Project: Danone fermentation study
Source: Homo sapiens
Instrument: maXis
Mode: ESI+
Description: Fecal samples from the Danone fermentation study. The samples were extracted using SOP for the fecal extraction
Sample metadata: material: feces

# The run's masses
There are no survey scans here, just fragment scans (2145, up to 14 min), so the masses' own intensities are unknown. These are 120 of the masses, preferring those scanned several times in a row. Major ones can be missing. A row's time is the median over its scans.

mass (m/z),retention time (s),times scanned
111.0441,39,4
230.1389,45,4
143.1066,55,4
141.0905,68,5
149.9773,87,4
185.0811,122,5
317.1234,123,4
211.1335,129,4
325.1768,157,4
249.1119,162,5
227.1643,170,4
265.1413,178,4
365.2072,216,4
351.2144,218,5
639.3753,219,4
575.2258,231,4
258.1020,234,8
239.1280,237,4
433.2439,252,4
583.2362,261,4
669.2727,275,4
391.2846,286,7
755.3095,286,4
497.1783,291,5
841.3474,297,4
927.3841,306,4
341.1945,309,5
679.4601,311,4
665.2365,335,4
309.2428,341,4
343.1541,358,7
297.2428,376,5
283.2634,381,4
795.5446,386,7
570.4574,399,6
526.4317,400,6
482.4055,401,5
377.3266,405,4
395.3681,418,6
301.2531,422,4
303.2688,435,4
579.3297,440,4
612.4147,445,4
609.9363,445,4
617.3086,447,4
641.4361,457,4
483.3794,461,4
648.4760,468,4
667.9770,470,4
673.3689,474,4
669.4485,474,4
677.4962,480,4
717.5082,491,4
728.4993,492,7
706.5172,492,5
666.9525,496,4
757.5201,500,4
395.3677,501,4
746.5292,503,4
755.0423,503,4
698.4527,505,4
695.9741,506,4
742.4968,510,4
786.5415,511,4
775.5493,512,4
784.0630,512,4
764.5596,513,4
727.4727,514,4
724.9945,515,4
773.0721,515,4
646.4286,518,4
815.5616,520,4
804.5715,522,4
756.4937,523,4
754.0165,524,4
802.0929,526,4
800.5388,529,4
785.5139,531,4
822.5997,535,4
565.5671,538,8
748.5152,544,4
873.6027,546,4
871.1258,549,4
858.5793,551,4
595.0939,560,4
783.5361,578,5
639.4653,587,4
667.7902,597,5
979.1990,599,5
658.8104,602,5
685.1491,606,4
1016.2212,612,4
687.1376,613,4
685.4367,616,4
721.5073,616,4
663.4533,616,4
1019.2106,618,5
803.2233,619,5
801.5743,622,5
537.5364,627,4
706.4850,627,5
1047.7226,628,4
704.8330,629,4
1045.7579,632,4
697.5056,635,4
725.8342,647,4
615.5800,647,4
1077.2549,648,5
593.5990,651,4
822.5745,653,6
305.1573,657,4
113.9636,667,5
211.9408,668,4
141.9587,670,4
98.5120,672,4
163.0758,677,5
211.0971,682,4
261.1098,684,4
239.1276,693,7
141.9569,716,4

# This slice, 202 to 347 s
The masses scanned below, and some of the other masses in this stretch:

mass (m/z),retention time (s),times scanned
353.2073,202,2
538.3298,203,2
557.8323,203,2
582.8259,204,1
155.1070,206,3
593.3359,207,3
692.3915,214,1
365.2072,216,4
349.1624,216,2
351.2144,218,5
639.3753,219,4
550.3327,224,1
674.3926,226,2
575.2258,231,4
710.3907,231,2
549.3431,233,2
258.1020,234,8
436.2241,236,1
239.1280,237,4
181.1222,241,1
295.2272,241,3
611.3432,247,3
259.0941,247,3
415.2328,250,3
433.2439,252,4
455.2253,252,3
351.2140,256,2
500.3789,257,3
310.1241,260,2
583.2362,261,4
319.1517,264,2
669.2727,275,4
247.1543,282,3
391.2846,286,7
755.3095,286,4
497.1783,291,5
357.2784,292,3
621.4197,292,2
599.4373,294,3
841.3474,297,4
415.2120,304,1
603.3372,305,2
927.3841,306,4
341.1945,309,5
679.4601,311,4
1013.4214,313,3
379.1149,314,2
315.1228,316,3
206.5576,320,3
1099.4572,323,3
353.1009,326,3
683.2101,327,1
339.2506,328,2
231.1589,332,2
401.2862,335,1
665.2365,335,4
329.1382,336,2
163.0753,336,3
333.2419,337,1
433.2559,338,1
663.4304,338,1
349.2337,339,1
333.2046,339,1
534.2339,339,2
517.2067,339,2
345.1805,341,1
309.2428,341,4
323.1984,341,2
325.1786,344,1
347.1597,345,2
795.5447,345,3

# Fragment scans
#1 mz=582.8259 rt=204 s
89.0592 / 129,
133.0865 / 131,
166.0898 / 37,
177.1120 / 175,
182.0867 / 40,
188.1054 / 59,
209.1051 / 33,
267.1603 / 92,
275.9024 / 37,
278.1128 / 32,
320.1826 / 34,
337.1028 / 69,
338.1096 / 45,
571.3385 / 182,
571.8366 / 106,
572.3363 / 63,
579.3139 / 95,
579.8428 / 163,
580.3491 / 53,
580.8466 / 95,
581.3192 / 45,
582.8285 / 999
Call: Low-mass fragments fit 133.0865 C6H13O3+, 89.0592 C4H9O2+. Possible markers: 133.0865 (polyethylene glycol unit), 89.0592 (polyethylene glycol unit). No confident formula. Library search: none.

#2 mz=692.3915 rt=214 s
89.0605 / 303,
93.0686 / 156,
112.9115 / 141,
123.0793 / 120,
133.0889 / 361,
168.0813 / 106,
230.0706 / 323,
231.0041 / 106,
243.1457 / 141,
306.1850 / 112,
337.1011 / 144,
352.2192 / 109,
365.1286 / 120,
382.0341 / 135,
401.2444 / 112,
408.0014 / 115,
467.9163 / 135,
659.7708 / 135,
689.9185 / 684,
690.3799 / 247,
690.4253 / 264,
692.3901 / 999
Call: Low-mass fragments fit 89.0605 C4H9O2+. Possible markers: 89.0605 (polyethylene glycol unit). No confident formula. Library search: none.

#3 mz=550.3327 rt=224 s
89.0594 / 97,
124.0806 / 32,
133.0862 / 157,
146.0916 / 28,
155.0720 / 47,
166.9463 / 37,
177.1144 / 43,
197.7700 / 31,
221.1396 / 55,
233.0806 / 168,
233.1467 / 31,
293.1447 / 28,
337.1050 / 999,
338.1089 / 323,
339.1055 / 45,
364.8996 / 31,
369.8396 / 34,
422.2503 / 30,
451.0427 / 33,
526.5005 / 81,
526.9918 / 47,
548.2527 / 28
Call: Low-mass fragments fit 133.0862 C6H13O3+, 89.0594 C4H9O2+. Possible markers: 133.0862 (polyethylene glycol unit). No confident formula. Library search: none.

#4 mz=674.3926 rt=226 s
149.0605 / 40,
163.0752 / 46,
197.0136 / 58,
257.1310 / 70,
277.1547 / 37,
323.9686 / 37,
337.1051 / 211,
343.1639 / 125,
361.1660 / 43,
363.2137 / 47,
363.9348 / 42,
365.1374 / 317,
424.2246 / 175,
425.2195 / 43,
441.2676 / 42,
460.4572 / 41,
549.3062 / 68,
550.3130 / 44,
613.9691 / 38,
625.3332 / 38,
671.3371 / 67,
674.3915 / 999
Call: No confident formula. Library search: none.

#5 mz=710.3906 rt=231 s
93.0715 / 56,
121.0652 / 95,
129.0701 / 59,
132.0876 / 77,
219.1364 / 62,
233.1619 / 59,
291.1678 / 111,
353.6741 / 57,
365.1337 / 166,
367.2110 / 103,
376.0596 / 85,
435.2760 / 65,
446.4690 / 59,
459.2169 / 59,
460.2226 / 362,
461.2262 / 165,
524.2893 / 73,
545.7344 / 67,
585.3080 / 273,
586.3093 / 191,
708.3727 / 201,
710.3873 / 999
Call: Low-mass fragments fit 129.0701 C10H9+, 121.0652 C8H9O+. No confident formula. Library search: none.

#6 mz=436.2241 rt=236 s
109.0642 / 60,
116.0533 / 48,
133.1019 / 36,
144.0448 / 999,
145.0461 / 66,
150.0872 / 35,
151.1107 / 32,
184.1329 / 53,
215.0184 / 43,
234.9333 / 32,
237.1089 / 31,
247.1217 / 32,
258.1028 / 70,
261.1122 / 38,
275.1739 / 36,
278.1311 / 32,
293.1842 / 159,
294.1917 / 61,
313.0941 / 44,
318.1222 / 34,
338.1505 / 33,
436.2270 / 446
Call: Tentative composition C25H30N3O4+. A better scan would help confirm this.
Peak assignments:
  109.0642 C7H9O+
  144.0448 C9H6NO+
  184.1329 C10H18NO2+
  258.1028 C17H12N3+
  293.1842 C16H25N2O3+
  436.2270 C25H30N3O4+ (precursor)

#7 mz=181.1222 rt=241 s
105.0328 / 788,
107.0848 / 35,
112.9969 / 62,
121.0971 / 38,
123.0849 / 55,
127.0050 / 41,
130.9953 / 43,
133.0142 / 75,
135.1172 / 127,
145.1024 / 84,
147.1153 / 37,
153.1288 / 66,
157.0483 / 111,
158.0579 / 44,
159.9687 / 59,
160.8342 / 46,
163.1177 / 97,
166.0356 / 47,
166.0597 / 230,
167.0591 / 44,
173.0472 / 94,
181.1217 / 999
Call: Tentative composition C11H17O2+. Some main peaks are unassigned, so the spectrum may be mixed.

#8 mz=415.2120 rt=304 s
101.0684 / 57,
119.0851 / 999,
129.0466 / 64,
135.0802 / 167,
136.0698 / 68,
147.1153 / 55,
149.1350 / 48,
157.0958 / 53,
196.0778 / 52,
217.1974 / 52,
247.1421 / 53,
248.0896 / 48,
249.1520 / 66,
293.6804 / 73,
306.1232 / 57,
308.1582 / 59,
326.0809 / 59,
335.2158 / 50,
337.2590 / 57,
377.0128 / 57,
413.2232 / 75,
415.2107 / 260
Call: Tentative composition C24H31O6+.
Peak assignments:
  119.0851 C9H11+
  135.0802 C9H11O+
  415.2107 C24H31O6+ (precursor)

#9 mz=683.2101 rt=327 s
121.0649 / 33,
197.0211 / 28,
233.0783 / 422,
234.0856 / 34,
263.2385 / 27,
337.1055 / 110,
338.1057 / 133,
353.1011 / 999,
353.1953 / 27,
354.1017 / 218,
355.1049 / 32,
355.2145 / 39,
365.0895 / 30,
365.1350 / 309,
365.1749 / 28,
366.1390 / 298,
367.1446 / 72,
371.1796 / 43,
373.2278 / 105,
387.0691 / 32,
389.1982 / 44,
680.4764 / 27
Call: Tentative composition C36H36NaO12+. A better scan would help confirm this.
Peak assignments:
  233.0783 C11H14NaO4+
  365.1350 C20H22NaO5+
  371.1796 C29H23+

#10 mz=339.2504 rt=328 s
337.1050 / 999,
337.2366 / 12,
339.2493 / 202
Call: Tentative composition C18H36NaO4+. Some main peaks are unassigned, so the spectrum may be mixed.

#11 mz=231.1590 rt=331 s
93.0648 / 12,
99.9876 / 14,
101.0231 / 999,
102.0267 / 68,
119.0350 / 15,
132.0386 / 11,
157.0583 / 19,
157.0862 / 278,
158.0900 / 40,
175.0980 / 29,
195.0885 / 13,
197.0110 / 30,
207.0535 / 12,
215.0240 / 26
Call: Tentatively Dibutyl succinate, CCCCOC(=O)CCC(=O)OCCCC (C12H22O4, [M+H]+). A better scan would help confirm this.
Candidates for C12H22O4 [M+H]+, with the chance of each:
  0.69 Dibutyl succinate, CCCCOC(=O)CCC(=O)OCCCC
  0.04 Diisobutyl succinate, CC(C)COC(=O)CCC(=O)OCC(C)C
  0.27 not listed
Peak assignments:
  101.0231 C4H5O3+
  157.0862 C8H13O3+

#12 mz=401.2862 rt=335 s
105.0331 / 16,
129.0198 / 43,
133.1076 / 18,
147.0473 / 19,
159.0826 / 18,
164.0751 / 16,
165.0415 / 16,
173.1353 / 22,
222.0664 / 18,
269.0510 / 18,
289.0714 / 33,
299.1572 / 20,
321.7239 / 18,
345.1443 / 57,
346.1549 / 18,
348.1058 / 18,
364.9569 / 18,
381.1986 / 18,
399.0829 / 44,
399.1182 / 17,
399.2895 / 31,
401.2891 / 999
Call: Tentative composition C20H42NaO6+. This ion alone may not settle the call.

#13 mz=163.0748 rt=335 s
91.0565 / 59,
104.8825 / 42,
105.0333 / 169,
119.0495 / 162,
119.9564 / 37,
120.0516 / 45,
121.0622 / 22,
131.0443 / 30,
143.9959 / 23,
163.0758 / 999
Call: Likely formula C10H10O2 ([M+H]+, ion C10H11O2+). A better scan would help confirm this.
Candidates for C10H10O2 [M+H]+, with the chance of each:
  0.08 CC1OC1C=CC#CC=CC=O (in silico)
  0.05 6-methoxy-1H-inden-5-ol, COc1cc2c(cc1O)C=CC2
  0.87 not listed
Peak assignments:
  105.0333 C7H5O+
  119.0495 C8H7O+
  163.0758 C10H11O2+ (precursor)

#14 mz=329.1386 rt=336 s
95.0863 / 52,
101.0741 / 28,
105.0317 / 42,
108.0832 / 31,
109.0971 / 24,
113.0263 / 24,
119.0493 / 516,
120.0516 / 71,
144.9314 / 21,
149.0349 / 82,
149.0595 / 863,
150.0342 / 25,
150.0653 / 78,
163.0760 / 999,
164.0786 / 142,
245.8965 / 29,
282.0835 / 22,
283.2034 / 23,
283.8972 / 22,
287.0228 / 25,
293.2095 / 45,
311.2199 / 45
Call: Likely formula C19H20O5 ([M+H]+, ion C19H21O5+). A better scan would help confirm this.
Peak assignments:
  95.0863 C7H11+
  119.0493 C8H7O+
  149.0595 C9H9O2+
  163.0760 C10H11O2+

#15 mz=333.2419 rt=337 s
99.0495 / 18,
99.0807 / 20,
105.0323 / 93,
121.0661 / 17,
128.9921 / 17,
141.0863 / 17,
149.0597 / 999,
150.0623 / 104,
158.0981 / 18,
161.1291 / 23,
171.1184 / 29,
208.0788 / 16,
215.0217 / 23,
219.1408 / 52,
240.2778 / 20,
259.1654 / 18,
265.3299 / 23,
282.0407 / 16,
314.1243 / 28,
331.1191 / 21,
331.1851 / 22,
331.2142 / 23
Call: The ion is C21H33O3+. A better scan would help confirm this.
Peak assignments:
  149.0597 C9H9O2+

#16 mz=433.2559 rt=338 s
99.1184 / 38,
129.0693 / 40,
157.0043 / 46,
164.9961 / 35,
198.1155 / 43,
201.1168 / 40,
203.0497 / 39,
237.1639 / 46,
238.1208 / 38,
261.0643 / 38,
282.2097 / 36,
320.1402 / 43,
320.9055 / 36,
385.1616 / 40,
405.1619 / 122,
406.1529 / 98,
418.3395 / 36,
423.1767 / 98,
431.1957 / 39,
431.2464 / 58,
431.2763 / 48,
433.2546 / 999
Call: Tentative composition C23H38NaO6+. A better scan would help confirm this.

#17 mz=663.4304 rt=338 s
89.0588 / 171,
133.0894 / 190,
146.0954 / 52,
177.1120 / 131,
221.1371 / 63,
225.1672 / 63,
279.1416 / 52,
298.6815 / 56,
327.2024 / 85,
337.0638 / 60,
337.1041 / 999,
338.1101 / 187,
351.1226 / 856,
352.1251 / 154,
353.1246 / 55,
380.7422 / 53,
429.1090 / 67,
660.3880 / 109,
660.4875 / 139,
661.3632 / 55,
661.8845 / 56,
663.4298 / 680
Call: Low-mass fragments fit 146.0954 C10H12N+, 89.0588 C4H9O2+. Possible markers: 89.0588 (polyethylene glycol unit). No confident formula. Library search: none.

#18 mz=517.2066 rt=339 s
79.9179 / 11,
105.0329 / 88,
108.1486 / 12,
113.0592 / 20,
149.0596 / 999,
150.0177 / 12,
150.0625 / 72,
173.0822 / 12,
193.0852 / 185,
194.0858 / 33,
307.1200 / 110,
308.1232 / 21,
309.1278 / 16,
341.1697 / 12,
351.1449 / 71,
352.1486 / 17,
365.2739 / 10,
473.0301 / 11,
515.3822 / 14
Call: Tentative composition C27H33O10+. Class: Benzene and substituted derivatives.
Candidates for C27H32O10 [M+H]+, with the chance of each:
  0.15 O=C(CCCC(=O)OCCOCCOC(=O)c1ccccc1)OCCOCCOC(=O)c1ccccc1 (in silico)
  0.03 CC(C)(C(=O)OCCOCCOC(=O)c1ccccc1)C(=O)OCCOCCOC(=O)c1ccccc1 (in silico)
  0.82 not listed
Peak assignments:
  105.0329 C7H5O+
  149.0596 C9H9O2+
  193.0852 C11H13O3+
  351.1449 C18H23O7+

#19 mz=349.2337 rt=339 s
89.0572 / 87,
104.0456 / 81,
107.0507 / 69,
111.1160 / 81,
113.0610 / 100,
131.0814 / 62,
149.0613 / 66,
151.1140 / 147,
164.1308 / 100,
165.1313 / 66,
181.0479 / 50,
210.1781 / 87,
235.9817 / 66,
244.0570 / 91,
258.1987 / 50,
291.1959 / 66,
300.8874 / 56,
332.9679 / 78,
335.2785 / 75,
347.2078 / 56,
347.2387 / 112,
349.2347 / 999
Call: The ion is C19H34NaO4+. This ion alone may not settle the call.

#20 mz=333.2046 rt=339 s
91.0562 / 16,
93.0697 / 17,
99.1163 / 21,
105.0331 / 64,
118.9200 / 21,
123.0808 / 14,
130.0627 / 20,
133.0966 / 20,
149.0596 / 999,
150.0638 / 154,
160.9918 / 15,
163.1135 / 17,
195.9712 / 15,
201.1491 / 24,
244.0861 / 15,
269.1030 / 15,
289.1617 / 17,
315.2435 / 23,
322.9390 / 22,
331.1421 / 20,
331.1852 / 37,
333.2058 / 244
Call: Tentative composition C20H29O4+. A better scan would help confirm this.
Peak assignments:
  105.0331 C7H5O+
  149.0596 C9H9O2+
  333.2058 C20H29O4+ (precursor)

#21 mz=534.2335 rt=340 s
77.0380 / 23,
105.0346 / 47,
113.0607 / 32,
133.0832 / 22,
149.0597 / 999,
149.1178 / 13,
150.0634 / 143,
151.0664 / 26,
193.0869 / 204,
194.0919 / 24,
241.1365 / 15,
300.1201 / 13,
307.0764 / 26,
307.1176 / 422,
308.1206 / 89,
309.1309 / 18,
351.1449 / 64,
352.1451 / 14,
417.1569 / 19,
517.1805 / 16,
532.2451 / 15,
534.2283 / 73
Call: Tentative composition C27H36NO10+. This ion alone may not settle the call.
Peak assignments:
  149.0597 C9H9O2+
  307.1176 C16H19O6+
  351.1449 C18H23O7+
  534.2283 C27H36NO10+ (precursor)

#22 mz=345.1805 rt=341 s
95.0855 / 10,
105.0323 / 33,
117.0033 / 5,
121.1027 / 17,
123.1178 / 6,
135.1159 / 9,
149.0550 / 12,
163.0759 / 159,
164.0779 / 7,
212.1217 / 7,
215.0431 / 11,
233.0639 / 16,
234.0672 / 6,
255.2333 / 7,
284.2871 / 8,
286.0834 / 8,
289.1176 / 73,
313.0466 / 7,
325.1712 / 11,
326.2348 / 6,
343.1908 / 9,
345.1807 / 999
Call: The ion is C19H25N2O4+. A better scan would help confirm this.
Peak assignments:
  95.0855 C7H11+
  135.1159 C10H15+
  149.0550 C4H9N2O4+
  163.0759 C10H11O2+
  289.1176 C15H17N2O4+
  345.1807 C19H25N2O4+ (precursor)

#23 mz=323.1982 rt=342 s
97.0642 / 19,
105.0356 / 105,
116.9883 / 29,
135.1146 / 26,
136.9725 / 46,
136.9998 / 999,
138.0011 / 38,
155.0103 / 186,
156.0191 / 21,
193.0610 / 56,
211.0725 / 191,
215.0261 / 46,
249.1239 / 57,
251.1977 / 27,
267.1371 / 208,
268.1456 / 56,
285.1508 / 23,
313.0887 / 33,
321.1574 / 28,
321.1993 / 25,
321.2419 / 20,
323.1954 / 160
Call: Tentative composition C15H32O5P+. A better scan would help confirm this.
Candidates for C15H31O5P [M+H]+, with the chance of each:
  0.16 (1-dodecoxy-1-oxopropan-2-yl)phosphonic acid, CCCCCCCCCCCCOC(=O)C(C)P(=O)(O)O
  0.04 butyl 3-dibutoxyphosphorylpropanoate, CCCCOC(=O)CCP(=O)(OCCCC)OCCCC
  0.03 (3-dodecoxy-3-oxopropyl)phosphonic acid, CCCCCCCCCCCCOC(=O)CCP(=O)(O)O
  0.03 butyl 3-[bis[(2-methylpropan-2-yl)oxy]phosphoryl]propanoate, CCCCOC(=O)CCP(=O)(OC(C)(C)C)OC(C)(C)C
  0.74 not listed
Peak assignments:
  136.9998 C3H6O4P+
  155.0103 C3H8O5P+
  211.0725 C7H16O5P+
  249.1239 C11H22O4P+
  323.1954 C15H32O5P+ (precursor)

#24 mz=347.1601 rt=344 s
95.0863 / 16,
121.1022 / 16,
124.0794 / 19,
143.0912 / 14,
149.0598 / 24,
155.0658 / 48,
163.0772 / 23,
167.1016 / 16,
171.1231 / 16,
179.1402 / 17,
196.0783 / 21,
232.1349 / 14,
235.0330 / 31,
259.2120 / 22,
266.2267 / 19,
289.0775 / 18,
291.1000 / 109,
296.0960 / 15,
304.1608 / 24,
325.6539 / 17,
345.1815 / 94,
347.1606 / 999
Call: Tentative composition C14H29NaO6P+. A better scan would help confirm this.

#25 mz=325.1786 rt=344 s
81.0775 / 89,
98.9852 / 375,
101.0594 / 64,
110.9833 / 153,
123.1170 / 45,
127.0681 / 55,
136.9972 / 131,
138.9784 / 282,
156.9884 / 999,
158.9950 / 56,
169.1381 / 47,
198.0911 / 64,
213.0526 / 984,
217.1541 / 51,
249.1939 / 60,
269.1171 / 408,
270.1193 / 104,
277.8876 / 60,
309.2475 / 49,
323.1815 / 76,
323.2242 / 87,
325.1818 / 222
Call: Tentative composition C14H30O6P+. A better scan would help confirm this.

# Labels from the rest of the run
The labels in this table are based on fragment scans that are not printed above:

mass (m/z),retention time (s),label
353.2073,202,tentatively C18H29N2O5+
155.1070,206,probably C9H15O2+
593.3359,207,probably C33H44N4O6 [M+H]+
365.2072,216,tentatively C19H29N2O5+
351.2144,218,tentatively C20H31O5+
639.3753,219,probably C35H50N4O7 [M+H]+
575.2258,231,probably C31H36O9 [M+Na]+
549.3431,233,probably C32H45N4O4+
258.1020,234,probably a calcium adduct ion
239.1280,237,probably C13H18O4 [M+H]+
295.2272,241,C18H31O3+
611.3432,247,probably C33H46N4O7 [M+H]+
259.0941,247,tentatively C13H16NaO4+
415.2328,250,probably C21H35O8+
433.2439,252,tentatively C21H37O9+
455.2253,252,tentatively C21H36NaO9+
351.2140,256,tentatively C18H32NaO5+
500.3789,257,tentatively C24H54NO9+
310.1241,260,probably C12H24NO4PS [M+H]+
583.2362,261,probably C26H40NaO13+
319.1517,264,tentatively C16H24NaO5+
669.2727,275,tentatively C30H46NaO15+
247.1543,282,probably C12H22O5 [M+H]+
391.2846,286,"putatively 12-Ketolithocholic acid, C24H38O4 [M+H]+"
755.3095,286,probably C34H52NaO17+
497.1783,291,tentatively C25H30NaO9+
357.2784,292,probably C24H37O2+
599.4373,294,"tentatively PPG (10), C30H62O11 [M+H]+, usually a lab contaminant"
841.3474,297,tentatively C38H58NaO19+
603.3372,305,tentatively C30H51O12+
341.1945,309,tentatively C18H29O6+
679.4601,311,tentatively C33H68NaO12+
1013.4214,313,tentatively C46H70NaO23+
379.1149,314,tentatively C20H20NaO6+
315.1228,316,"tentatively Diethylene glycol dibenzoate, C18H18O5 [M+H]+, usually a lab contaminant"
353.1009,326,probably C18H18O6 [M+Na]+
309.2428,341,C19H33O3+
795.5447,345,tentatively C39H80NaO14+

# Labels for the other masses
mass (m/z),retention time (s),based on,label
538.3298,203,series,"probably an ethoxylated polymer, in a series with steps of C2H4O"
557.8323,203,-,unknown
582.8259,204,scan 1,unknown
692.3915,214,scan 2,unknown
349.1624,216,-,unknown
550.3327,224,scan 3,unknown
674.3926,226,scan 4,unknown
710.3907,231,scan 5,unknown
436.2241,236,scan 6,tentatively C25H30N3O4+
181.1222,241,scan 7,tentatively C11H17O2+ (the spectrum may be mixed)
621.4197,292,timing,"probably [M+Na]+ of the molecule that gives 599.4373 (tentatively PPG (10)), usually a lab contaminant"
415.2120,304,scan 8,tentatively C24H31O6+
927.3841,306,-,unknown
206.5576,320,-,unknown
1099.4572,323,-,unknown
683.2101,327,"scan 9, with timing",probably [2M+Na]+ of the molecule that gives 353.1009 (C18H18O6)
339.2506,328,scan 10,tentatively C18H36NaO4+ (the spectrum may be mixed)
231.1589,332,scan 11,"tentatively Dibutyl succinate, C12H22O4 [M+H]+, usually a lab contaminant"
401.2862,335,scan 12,tentatively C20H42NaO6+
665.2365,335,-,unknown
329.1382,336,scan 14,probably C19H20O5 [M+H]+
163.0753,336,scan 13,probably C10H10O2 [M+H]+
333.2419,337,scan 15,probably C21H33O3+
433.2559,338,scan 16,tentatively C23H38NaO6+
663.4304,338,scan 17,unknown
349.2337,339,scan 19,probably C19H34NaO4+
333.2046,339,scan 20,tentatively C20H29O4+
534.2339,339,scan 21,tentatively C27H36NO10+
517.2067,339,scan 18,tentatively C27H33O10+
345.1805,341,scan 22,probably C19H25N2O4+
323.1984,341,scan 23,tentatively C15H32O5P+
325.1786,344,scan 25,tentatively C14H30O6P+
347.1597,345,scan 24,tentatively C14H29NaO6P+

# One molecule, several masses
- At 294 s, 2 masses probably come from one molecule, tentatively PPG (10) (C30H62O11), usually a lab contaminant: 599.4373 [M+H]+ and 621.4197 [M+Na]+.
- At 326 s, 2 masses probably come from one molecule, C18H18O6: 353.1009 [M+Na]+ and 683.2101 [2M+Na]+.